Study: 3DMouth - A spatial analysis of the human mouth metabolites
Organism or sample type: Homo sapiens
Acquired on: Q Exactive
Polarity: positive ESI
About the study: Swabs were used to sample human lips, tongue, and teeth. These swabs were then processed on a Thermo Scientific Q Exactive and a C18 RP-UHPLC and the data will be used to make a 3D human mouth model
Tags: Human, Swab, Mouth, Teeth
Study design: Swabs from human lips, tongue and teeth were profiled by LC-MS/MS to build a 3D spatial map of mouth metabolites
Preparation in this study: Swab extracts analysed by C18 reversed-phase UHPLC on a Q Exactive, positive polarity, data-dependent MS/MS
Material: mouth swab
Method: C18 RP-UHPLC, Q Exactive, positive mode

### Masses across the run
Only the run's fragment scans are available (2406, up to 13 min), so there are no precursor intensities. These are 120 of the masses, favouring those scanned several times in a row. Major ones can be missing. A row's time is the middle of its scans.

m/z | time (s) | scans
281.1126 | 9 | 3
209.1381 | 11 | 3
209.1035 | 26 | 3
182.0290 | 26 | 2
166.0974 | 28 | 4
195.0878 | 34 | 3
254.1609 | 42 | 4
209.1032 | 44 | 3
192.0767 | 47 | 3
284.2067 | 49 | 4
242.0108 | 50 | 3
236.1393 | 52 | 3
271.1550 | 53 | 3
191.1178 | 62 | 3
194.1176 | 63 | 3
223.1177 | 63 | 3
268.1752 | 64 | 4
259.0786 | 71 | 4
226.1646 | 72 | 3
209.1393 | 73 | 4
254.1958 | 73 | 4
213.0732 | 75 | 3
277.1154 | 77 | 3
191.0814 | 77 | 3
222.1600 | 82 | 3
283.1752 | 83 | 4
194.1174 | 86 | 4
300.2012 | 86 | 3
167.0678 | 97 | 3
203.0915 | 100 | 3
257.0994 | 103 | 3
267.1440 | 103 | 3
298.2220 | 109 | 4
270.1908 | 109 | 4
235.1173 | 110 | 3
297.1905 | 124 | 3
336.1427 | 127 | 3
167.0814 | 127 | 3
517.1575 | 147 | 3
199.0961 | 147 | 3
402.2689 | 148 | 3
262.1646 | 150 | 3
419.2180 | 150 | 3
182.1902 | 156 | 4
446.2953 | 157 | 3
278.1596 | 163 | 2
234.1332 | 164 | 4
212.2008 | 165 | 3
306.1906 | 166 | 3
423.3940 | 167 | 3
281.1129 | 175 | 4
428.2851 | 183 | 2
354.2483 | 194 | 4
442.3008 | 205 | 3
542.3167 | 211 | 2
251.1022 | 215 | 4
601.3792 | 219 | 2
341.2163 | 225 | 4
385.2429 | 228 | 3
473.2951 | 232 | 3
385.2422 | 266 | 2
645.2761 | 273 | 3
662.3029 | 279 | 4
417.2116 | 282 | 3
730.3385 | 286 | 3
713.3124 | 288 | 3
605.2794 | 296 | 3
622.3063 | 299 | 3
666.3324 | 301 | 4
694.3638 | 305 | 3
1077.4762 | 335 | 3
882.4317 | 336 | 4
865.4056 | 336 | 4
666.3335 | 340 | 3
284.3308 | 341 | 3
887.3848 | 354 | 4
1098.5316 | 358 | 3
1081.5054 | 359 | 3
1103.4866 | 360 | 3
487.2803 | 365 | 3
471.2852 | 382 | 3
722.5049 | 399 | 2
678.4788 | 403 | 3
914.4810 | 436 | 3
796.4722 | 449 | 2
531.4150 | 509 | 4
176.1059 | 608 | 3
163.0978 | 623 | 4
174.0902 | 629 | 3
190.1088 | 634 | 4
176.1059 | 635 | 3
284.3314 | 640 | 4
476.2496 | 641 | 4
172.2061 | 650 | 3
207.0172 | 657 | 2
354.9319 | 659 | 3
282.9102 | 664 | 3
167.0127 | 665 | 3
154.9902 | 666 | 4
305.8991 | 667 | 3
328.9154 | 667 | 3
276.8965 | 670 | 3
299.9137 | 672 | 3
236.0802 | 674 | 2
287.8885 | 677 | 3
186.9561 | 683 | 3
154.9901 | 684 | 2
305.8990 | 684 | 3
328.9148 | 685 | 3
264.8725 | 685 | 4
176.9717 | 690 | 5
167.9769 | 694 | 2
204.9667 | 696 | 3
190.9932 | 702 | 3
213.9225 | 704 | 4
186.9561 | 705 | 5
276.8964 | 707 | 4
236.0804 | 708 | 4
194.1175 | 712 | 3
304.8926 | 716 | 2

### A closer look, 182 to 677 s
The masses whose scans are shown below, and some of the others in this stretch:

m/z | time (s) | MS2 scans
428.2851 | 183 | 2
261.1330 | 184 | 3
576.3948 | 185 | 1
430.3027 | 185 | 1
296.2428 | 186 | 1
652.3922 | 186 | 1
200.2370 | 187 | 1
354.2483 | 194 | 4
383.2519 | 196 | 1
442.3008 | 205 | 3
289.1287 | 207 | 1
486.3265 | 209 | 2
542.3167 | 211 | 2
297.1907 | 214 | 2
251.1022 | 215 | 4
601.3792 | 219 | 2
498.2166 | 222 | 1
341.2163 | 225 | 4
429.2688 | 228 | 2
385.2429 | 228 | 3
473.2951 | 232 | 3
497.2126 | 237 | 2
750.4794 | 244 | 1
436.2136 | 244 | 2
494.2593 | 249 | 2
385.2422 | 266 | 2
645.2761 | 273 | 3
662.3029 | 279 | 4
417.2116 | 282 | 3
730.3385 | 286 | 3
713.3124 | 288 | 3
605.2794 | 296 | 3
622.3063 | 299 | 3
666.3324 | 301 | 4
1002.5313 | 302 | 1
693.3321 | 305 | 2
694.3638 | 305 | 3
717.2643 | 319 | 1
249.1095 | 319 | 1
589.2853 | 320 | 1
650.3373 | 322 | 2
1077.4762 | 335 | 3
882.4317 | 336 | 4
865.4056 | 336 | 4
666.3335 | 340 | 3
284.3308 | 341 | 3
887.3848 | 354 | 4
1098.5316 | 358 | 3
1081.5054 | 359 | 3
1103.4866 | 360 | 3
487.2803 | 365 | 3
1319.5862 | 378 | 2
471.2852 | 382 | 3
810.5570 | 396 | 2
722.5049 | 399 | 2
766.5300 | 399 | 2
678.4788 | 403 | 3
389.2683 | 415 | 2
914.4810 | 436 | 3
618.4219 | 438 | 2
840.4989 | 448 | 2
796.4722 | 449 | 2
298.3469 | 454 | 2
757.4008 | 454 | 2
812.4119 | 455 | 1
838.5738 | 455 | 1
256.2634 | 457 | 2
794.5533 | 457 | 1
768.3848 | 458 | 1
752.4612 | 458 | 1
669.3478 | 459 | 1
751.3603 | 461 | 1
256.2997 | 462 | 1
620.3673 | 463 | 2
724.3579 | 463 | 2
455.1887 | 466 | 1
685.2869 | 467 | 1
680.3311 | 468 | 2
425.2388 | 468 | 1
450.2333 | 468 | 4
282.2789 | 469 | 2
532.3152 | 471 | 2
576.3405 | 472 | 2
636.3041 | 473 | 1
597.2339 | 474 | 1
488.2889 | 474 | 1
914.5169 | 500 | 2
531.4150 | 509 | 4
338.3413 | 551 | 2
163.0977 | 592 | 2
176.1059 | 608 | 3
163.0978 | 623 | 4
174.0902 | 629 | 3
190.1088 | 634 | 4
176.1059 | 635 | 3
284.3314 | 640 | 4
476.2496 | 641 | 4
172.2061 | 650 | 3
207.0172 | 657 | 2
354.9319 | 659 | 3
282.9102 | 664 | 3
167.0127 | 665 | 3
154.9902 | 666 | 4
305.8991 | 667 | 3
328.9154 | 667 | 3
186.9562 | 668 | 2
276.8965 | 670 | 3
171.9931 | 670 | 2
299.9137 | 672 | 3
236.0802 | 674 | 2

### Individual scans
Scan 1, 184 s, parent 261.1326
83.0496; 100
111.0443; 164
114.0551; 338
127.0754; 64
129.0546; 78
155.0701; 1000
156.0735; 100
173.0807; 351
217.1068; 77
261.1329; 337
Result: [M+H]+ of C12H20O6; best candidate, uncertain: 1,4,7,10-tetraoxacyclohexadecane-11,16-dione, O=C1CCCCC(=O)OCCOCCOCCO1.
Possible structures for C12H20O6 [M+H]+ (probability):
1,4,7,10-tetraoxacyclohexadecane-11,16-dione, O=C1CCCCC(=O)OCCOCCOCCO1: 0.54
not listed: 0.46
Annotated peaks:
83.0496 C5H7O+
111.0443 C6H7O2+
127.0754 C7H11O2+
129.0546 C6H9O3+
173.0807 C8H13O4+ (C4H8O2 lost)
217.1068 C10H17O5+ (C2H4O lost)
261.1329 C12H21O6+ (precursor)

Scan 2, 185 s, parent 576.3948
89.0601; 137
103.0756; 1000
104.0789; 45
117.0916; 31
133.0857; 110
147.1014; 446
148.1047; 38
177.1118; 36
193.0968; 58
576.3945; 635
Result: Likely formula C26H54O12 ([M+NH4]+, ion C26H58NO12+). Class: Organooxygen compounds.
Possible structures for C26H54O12 [M+NH4]+ (probability):
COCCOCCOCCOCCOCCOCCOCCOCCOCCOCCOCCOC(C)C: 0.47
CCCOCCOCCOCCOCCOCCOCCOCCOCCOCCOCCOCCOC: 0.10
CCOCCOCCOCCOCCOCCOCCOCCOCCOCCOCCOCCOCC: 0.03
not listed: 0.40
Annotated peaks:
89.0601 C4H9O2+
103.0756 C5H11O2+
147.1014 C7H15O3+
576.3945 C26H58NO12+ (precursor)

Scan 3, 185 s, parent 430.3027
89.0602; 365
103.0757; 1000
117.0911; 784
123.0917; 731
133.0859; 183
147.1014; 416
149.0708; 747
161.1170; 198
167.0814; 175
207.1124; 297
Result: Ion formula probably C19H44NO9+.
Annotated peaks:
89.0602 C4H9O2+
103.0757 C5H11O2+
117.0911 C6H13O2+
147.1014 C7H15O3+
161.1170 C8H17O3+

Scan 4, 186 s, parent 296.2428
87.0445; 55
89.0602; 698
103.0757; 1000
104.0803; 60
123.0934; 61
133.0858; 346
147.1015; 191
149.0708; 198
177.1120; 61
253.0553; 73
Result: Ion formula probably C14H34NO5+.
Possible structures for C14H30O5 [M+NH4]+ (probability):
1-[2-[2-[2-(2-methoxyethoxy)ethoxy]ethoxy]ethoxy]pentane, CCCCCOCCOCCOCCOCCOC: 0.18
CCC(C)COCCOCCOCCOCCOC: 0.09
COCCOCCOCCOCCOCCC(C)C: 0.03
not listed: 0.70
Annotated peaks:
87.0445 C4H7O2+
89.0602 C4H9O2+
103.0757 C5H11O2+
147.1015 C7H15O3+

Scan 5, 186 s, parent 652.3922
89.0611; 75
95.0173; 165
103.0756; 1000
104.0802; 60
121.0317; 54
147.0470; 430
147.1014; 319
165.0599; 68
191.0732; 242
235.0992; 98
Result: Ion formula probably C28H62NO13S+.
Annotated peaks:
89.0611 C4H9O2+
95.0173 C2H7O2S+
103.0756 C5H11O2+
121.0317 C4H9O2S+
147.0470 C6H11O2S+
147.1014 C7H15O3+
165.0599 C6H13O3S+
191.0732 C14H9N+•
235.0992 C13H15O4+

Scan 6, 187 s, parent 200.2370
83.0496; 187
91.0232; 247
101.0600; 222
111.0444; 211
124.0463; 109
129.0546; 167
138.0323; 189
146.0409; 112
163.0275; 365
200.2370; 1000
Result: Ion formula probably C13H30N+. Much of the strong signal is not assigned to this ion.

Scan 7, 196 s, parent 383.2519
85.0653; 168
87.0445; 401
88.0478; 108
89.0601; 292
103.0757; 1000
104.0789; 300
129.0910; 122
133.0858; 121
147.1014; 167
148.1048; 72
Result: Fragments with one fitting formula: 89.0601 C4H9O2+, 87.0445 C4H7O2+. Commonly read as 89.0601 (polyethylene glycol unit), though other structures fit.

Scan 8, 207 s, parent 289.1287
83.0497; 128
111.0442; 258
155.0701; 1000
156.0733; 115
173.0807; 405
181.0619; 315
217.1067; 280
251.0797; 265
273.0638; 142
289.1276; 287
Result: No annotation.

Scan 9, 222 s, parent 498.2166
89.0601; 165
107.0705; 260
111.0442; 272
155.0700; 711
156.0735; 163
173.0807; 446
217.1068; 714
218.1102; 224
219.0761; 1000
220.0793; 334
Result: Fragments with one fitting formula: 107.0705 C4H11O3+, 89.0601 C4H9O2+. Commonly read as 89.0601 (polyethylene glycol unit), though other structures fit.

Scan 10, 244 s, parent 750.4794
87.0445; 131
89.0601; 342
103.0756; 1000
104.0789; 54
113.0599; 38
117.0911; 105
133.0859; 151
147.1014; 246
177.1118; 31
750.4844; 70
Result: Formula candidates: C41H68NO11+ 0.17. Fragments with one fitting formula: 89.0601 C4H9O2+, 87.0445 C4H7O2+. Commonly read as 89.0601 (polyethylene glycol unit), though other structures fit.

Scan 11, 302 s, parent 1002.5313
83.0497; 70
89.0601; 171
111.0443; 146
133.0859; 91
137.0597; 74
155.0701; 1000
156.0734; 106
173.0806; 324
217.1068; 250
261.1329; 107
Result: Fragments with one fitting formula: 89.0601 C4H9O2+. Commonly read as 89.0601 (polyethylene glycol unit), though other structures fit.

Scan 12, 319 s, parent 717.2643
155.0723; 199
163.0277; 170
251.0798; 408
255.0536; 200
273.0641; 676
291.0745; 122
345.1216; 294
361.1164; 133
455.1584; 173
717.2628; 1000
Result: Unknown.

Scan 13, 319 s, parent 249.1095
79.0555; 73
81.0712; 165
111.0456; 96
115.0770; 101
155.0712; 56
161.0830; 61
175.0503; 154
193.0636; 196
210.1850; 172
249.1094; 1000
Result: Ion formula probably C12H18NaO4+. A better scan would help confirm this.

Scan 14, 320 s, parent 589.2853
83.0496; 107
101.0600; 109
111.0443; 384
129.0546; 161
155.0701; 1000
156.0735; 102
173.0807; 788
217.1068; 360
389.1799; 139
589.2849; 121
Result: Ion formula probably C28H45O13+.
Annotated peaks:
83.0496 C5H7O+
101.0600 C5H9O2+
111.0443 C6H7O2+
129.0546 C6H9O3+
173.0807 C8H13O4+
217.1068 C10H17O5+
389.1799 C18H29O9+
589.2849 C28H45O13+ (precursor)

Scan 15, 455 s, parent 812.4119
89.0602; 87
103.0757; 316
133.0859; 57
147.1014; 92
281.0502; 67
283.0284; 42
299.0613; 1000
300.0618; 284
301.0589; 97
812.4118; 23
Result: Reads as siloxane background ion.

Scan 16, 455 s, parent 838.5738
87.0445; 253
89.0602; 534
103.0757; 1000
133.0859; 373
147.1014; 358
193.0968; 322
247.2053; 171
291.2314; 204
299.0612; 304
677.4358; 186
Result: Fragments with one fitting formula: 89.0602 C4H9O2+, 87.0445 C4H7O2+. Commonly read as 89.0602 (polyethylene glycol unit), though other structures fit.

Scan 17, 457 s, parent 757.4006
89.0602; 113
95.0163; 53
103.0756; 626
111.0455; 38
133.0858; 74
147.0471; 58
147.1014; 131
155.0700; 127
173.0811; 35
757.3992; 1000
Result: Fragments with one fitting formula: 111.0455 C6H7O2+, 89.0602 C4H9O2+. Commonly read as 89.0602 (polyethylene glycol unit), though other structures fit.

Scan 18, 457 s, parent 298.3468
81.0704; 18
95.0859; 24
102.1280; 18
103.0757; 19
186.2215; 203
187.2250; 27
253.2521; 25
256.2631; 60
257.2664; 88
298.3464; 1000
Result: Ion formula probably C20H44N+. A better scan would help confirm this.

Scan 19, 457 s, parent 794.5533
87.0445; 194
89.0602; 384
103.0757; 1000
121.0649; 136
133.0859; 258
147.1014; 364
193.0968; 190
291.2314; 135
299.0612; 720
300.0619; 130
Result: Fragments with one fitting formula: 89.0602 C4H9O2+, 87.0445 C4H7O2+. Commonly read as 89.0602 (polyethylene glycol unit), though other structures fit.

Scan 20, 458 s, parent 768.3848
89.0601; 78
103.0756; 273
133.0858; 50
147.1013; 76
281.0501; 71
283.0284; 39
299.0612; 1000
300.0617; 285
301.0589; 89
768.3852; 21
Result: Reads as siloxane background ion.

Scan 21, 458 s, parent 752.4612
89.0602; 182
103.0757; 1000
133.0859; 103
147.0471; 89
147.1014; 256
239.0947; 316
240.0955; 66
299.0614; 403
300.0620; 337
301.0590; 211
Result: Ion formula probably C33H70NO17+. The call may need more than this one scan.
Annotated peaks:
89.0602 C4H9O2+
103.0757 C5H11O2+
147.1014 C7H15O3+
239.0947 C15H13NO2+•
299.0614 C9H15O11+

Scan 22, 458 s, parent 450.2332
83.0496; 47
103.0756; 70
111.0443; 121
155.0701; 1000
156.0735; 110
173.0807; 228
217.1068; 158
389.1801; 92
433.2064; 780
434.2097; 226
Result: Likely 1,4,7,14,17,20-hexaoxacyclohexacosane-8,13,21,26-tetrone, O=C1CCCCC(=O)OCCOCCOC(=O)CCCCC(=O)OCCOCCO1 (C20H32O10, [M+NH4]+). Class: Carboxylic acids and derivatives.
Possible structures for C20H32O10 [M+NH4]+ (probability):
1,4,7,14,17,20-hexaoxacyclohexacosane-8,13,21,26-tetrone, O=C1CCCCC(=O)OCCOCCOC(=O)CCCCC(=O)OCCOCCO1: 0.74
not listed: 0.26
Annotated peaks:
83.0496 C5H7O+
103.0756 C5H11O2+
111.0443 C6H7O2+
173.0807 C8H13O4+
217.1068 C10H17O5+
389.1801 C18H29O9+ (C2H7NO lost)
433.2064 C20H33O10+ (NH3 lost)

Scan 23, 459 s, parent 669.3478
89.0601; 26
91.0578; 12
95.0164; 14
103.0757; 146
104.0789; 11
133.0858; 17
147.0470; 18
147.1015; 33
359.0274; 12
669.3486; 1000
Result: Ion formula probably C29H58KO14+.
Possible structures for C29H58O14 [M+K]+ (probability):
COCCOCCOCCOCCOCCOCCOCCOCCOCCOCCOCCOCC(=O)OC(C)(C)C: 0.07
C=COCCOCCOCCOCCOCCOCCOCCOCCOCCOCCOCCOCCOCCOC: 0.07
COCCOCCOCCOCCOCCOCCOCCOCCOCCOCCOCCOCCOC(=O)C(C)C: 0.03
not listed: 0.83
Annotated peaks:
89.0601 C4H9O2+
103.0757 C5H11O2+
147.1015 C7H15O3+
669.3486 C29H58KO14+ (precursor)

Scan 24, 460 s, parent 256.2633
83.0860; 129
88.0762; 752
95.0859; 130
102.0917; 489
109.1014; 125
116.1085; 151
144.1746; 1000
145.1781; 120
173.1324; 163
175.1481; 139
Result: Formula candidates: C16H34NO+ 0.48. Fragments with one fitting formula: 144.1746 C9H22N+, 116.1085 C6H14NO+, 88.0762 C4H10NO+, 83.0860 C6H11+.

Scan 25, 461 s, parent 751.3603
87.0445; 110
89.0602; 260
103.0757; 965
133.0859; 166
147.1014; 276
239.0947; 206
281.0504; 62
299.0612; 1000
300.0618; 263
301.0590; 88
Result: Fragments with one fitting formula: 89.0602 C4H9O2+, 87.0445 C4H7O2+. Commonly read as 89.0602 (polyethylene glycol unit), though other structures fit.

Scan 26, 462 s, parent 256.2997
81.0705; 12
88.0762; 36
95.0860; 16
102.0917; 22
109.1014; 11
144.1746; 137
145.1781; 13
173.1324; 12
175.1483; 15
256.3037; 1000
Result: Formula candidates: C17H38N+ 0.30. Fragments with one fitting formula: 144.1746 C9H22N+.

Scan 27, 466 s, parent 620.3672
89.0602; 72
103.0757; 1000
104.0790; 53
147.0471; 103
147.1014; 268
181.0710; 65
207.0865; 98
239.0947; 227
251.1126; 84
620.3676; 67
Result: Ion formula probably C30H54NO12+. The call may need more than this one scan.
Annotated peaks:
89.0602 C4H9O2+
103.0757 C5H11O2+
147.1014 C7H15O3+
181.0710 C6H13O6+
207.0865 C8H15O6+
239.0947 C15H13NO2+•
251.1126 C10H19O7+
620.3676 C30H54NO12+ (precursor)

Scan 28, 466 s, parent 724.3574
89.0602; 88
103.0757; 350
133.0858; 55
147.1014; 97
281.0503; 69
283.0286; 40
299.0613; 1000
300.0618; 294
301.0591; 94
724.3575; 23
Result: Reads as siloxane background ion.

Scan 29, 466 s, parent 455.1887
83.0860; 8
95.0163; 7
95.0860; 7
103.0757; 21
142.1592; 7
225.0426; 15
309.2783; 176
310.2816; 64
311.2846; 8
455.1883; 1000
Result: Ion formula probably C20H32NaO10+. This ion alone may not settle the call.

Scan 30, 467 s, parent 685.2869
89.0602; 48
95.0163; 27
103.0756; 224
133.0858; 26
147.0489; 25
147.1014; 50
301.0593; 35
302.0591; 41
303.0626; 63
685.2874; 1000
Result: Fragments with one fitting formula: 89.0602 C4H9O2+. Commonly read as 89.0602 (polyethylene glycol unit), though other structures fit.

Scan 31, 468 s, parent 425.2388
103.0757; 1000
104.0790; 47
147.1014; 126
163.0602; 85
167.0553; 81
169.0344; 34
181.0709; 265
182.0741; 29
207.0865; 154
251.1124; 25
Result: Formula candidates: C19H37O10+ 0.59. Top candidate: [M+H]+ of C19H36O10. Under C19H37O10+: peaks explained: 207.0865 C8H15O6+, 181.0709 C6H13O6+, 167.0553 C5H11O6+, 163.0602 C6H11O5+, 147.1014 C7H15O3+, 103.0757 C5H11O2+.

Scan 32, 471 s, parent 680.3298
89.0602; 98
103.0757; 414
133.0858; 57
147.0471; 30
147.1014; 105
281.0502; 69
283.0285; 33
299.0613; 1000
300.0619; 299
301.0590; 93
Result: Reads as siloxane background ion.

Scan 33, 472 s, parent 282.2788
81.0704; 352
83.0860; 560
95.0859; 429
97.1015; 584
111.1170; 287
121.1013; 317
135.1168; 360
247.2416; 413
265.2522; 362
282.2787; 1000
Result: A weak lead: FA 18:1 amide, C18H35NO, [M+H]+.
Annotated peaks:
81.0704 C6H9+
83.0860 C6H11+
95.0859 C7H11+
97.1015 C7H13+
111.1170 C8H15+
121.1013 C9H13+
135.1168 C10H15+
247.2416 C18H31+ (H2O + NH3 lost)
265.2522 C18H33O+ (NH3 lost)
282.2787 C18H36NO+ (precursor)

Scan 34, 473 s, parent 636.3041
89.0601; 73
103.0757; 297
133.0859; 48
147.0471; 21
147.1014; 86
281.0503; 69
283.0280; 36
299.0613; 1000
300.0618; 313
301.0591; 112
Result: Reads as siloxane background ion.

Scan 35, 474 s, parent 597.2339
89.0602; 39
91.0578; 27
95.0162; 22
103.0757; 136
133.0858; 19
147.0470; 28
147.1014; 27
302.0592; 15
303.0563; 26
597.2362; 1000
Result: Fragments with one fitting formula: 89.0602 C4H9O2+. Commonly read as 89.0602 (polyethylene glycol unit), though other structures fit.

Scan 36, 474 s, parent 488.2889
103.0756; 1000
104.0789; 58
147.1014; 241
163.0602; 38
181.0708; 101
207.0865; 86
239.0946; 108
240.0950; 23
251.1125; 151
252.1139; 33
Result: Formula candidates: C24H42NO9+ 0.17.

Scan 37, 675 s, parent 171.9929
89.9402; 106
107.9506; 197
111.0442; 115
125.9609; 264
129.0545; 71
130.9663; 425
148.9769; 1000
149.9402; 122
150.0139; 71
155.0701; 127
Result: Reads as inorganic or metal-containing ion.

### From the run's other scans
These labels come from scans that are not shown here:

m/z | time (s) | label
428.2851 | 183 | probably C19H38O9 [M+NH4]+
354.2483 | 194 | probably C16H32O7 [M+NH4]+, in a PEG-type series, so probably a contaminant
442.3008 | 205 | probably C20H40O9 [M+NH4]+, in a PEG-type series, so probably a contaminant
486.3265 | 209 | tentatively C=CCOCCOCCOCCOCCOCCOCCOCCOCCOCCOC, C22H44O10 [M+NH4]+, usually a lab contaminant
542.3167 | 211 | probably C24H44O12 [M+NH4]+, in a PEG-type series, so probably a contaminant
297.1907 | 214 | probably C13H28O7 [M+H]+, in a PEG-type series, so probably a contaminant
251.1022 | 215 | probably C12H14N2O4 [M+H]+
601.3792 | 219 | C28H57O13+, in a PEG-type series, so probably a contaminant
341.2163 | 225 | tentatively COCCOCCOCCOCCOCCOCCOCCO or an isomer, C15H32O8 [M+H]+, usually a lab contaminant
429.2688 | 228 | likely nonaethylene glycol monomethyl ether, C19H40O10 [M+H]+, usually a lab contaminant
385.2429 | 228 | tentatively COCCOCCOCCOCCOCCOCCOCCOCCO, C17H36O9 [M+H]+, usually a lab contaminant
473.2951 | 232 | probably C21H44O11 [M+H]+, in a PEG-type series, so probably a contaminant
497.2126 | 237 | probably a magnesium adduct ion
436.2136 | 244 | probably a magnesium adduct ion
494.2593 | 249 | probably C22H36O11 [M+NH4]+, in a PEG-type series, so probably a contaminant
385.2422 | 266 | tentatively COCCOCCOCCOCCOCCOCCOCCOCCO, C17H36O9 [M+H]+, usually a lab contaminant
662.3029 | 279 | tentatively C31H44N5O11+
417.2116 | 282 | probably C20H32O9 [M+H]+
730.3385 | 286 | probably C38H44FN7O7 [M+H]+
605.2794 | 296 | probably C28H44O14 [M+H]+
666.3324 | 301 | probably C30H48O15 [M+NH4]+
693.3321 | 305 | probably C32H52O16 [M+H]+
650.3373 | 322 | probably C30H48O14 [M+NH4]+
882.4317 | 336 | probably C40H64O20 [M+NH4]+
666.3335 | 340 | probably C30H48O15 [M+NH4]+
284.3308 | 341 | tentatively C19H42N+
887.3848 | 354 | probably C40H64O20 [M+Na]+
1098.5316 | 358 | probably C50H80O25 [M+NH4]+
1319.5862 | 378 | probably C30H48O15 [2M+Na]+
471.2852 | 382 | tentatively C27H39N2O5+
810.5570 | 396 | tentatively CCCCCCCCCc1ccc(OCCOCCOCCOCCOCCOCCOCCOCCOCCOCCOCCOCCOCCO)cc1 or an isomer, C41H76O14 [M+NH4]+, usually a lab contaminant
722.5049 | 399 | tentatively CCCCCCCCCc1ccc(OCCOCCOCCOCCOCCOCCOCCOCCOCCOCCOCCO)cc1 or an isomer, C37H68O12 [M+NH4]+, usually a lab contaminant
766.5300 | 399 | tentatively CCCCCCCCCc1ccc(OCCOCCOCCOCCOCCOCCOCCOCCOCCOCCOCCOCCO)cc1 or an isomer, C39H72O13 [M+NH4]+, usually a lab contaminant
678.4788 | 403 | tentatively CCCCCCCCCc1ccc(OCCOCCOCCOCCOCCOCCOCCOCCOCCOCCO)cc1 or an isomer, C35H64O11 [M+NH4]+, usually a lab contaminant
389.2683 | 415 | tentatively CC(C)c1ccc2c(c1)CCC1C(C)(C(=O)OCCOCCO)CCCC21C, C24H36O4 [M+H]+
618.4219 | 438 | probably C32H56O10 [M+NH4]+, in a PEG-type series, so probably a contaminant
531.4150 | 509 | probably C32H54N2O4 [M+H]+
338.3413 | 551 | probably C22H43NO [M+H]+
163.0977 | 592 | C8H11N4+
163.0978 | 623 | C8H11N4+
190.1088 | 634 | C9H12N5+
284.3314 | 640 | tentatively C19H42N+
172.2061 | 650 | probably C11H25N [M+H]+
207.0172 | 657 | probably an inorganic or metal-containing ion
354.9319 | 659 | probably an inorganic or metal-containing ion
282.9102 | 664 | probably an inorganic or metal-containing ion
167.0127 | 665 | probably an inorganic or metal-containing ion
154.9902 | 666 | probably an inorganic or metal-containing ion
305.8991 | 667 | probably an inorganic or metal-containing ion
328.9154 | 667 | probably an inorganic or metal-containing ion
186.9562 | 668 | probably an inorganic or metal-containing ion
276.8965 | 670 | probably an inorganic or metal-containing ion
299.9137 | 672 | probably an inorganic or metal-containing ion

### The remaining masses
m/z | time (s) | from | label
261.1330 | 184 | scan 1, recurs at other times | tentatively 1,4,7,10-tetraoxacyclohexadecane-11,16-dione, C12H20O6 [M+H]+, usually a lab contaminant (perhaps background, or a peak's tail)
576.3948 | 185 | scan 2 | probably C26H54O12 [M+NH4]+, in a PEG-type series, so probably a contaminant
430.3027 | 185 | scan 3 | tentatively C19H44NO9+
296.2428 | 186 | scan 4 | tentatively C14H34NO5+
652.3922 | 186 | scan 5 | tentatively C28H62NO13S+, in a PEG-type series, so probably a contaminant
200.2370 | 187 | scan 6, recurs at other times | tentatively C13H30N+ (the spectrum may be mixed) (perhaps background, or a peak's tail)
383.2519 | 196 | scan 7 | unlabelled
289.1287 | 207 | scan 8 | unlabelled
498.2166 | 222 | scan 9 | unlabelled
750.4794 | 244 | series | probably an ethoxylated polymer, one of a series with steps of C2H4O
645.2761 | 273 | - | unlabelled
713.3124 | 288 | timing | probably [M+H-NH3]+ of the molecule that gives 730.3385 (C38H44FN7O7)
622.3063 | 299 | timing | probably [M+NH4]+ of the molecule that gives 605.2794 (C28H44O14)
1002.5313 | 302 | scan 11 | unlabelled
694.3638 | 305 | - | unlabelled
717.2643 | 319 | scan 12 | unlabelled
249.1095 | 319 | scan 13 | tentatively C12H18NaO4+
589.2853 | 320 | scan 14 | tentatively C28H45O13+
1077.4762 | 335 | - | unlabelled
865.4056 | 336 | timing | probably [M+H]+ of the molecule that gives 882.4317 (C40H64O20)
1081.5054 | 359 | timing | probably [M+H]+ of the molecule that gives 1098.5316 (C50H80O25)
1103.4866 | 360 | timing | probably [M+Na]+ of the molecule that gives 1098.5316 (C50H80O25)
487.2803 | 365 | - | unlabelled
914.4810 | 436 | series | probably an ethoxylated polymer, one of a series with steps of C2H4O
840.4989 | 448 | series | probably an ethoxylated polymer, one of a series with steps of C2H4O
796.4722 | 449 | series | probably an ethoxylated polymer, one of a series with steps of C2H4O
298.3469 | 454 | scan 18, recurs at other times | tentatively C20H44N+ (perhaps background, or a peak's tail)
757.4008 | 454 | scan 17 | unlabelled
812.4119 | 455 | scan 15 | probably a siloxane background ion, in a PEG-type series, so probably a contaminant
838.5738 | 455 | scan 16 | unlabelled
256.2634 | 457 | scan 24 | unlabelled
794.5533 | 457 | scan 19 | unlabelled
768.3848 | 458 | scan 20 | probably a siloxane background ion, in a PEG-type series, so probably a contaminant
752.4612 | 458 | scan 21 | tentatively C33H70NO17+
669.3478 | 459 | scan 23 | tentatively C29H58KO14+
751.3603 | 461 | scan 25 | unlabelled
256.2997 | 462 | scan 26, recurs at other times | unlabelled (perhaps background, or a peak's tail)
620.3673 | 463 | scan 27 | tentatively C30H54NO12+, in a PEG-type series, so probably a contaminant
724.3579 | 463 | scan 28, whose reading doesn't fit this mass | probably an ethoxylated polymer, one of a series with steps of C2H4O
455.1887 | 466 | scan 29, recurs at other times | tentatively C20H32NaO10+ (perhaps background, or a peak's tail)
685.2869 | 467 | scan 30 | unlabelled
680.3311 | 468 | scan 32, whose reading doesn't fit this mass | probably an ethoxylated polymer, one of a series with steps of C2H4O
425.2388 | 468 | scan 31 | unlabelled
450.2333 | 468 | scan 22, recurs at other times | likely 1,4,7,14,17,20-hexaoxacyclohexacosane-8,13,21,26-tetrone, C20H32O10 [M+NH4]+, usually a lab contaminant (perhaps background, or a peak's tail)
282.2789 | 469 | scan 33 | tentatively FA 18:1 amide, C18H35NO [M+H]+, usually a lab contaminant
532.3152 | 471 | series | probably an ethoxylated polymer, one of a series with steps of C2H4O
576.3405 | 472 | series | probably an ethoxylated polymer, one of a series with steps of C2H4O
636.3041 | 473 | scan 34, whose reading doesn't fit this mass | probably an ethoxylated polymer, one of a series with steps of C2H4O
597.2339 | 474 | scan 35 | unlabelled
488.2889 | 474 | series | probably an ethoxylated polymer, one of a series with steps of C2H4O
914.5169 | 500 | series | probably an ethoxylated polymer, one of a series with steps of C2H4O
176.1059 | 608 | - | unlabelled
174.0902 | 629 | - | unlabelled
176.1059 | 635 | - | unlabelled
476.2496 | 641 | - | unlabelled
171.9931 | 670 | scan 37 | probably an inorganic or metal-containing ion
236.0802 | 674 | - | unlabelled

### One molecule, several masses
- At 286 s, 2 masses probably come from one molecule, C38H44FN7O7: 730.3385 [M+H]+ and 713.3124 [M+H-NH3]+.
- At 296 s, 2 masses probably come from one molecule, C28H44O14: 605.2794 [M+H]+ and 622.3063 [M+NH4]+.
- At 336 s, 2 masses probably come from one molecule, C40H64O20: 882.4317 [M+NH4]+ and 865.4056 [M+H]+.
- At 358 s, 3 masses probably come from one molecule, C50H80O25: 1098.5316 [M+NH4]+, 1081.5054 [M+H]+ and 1103.4866 [M+Na]+.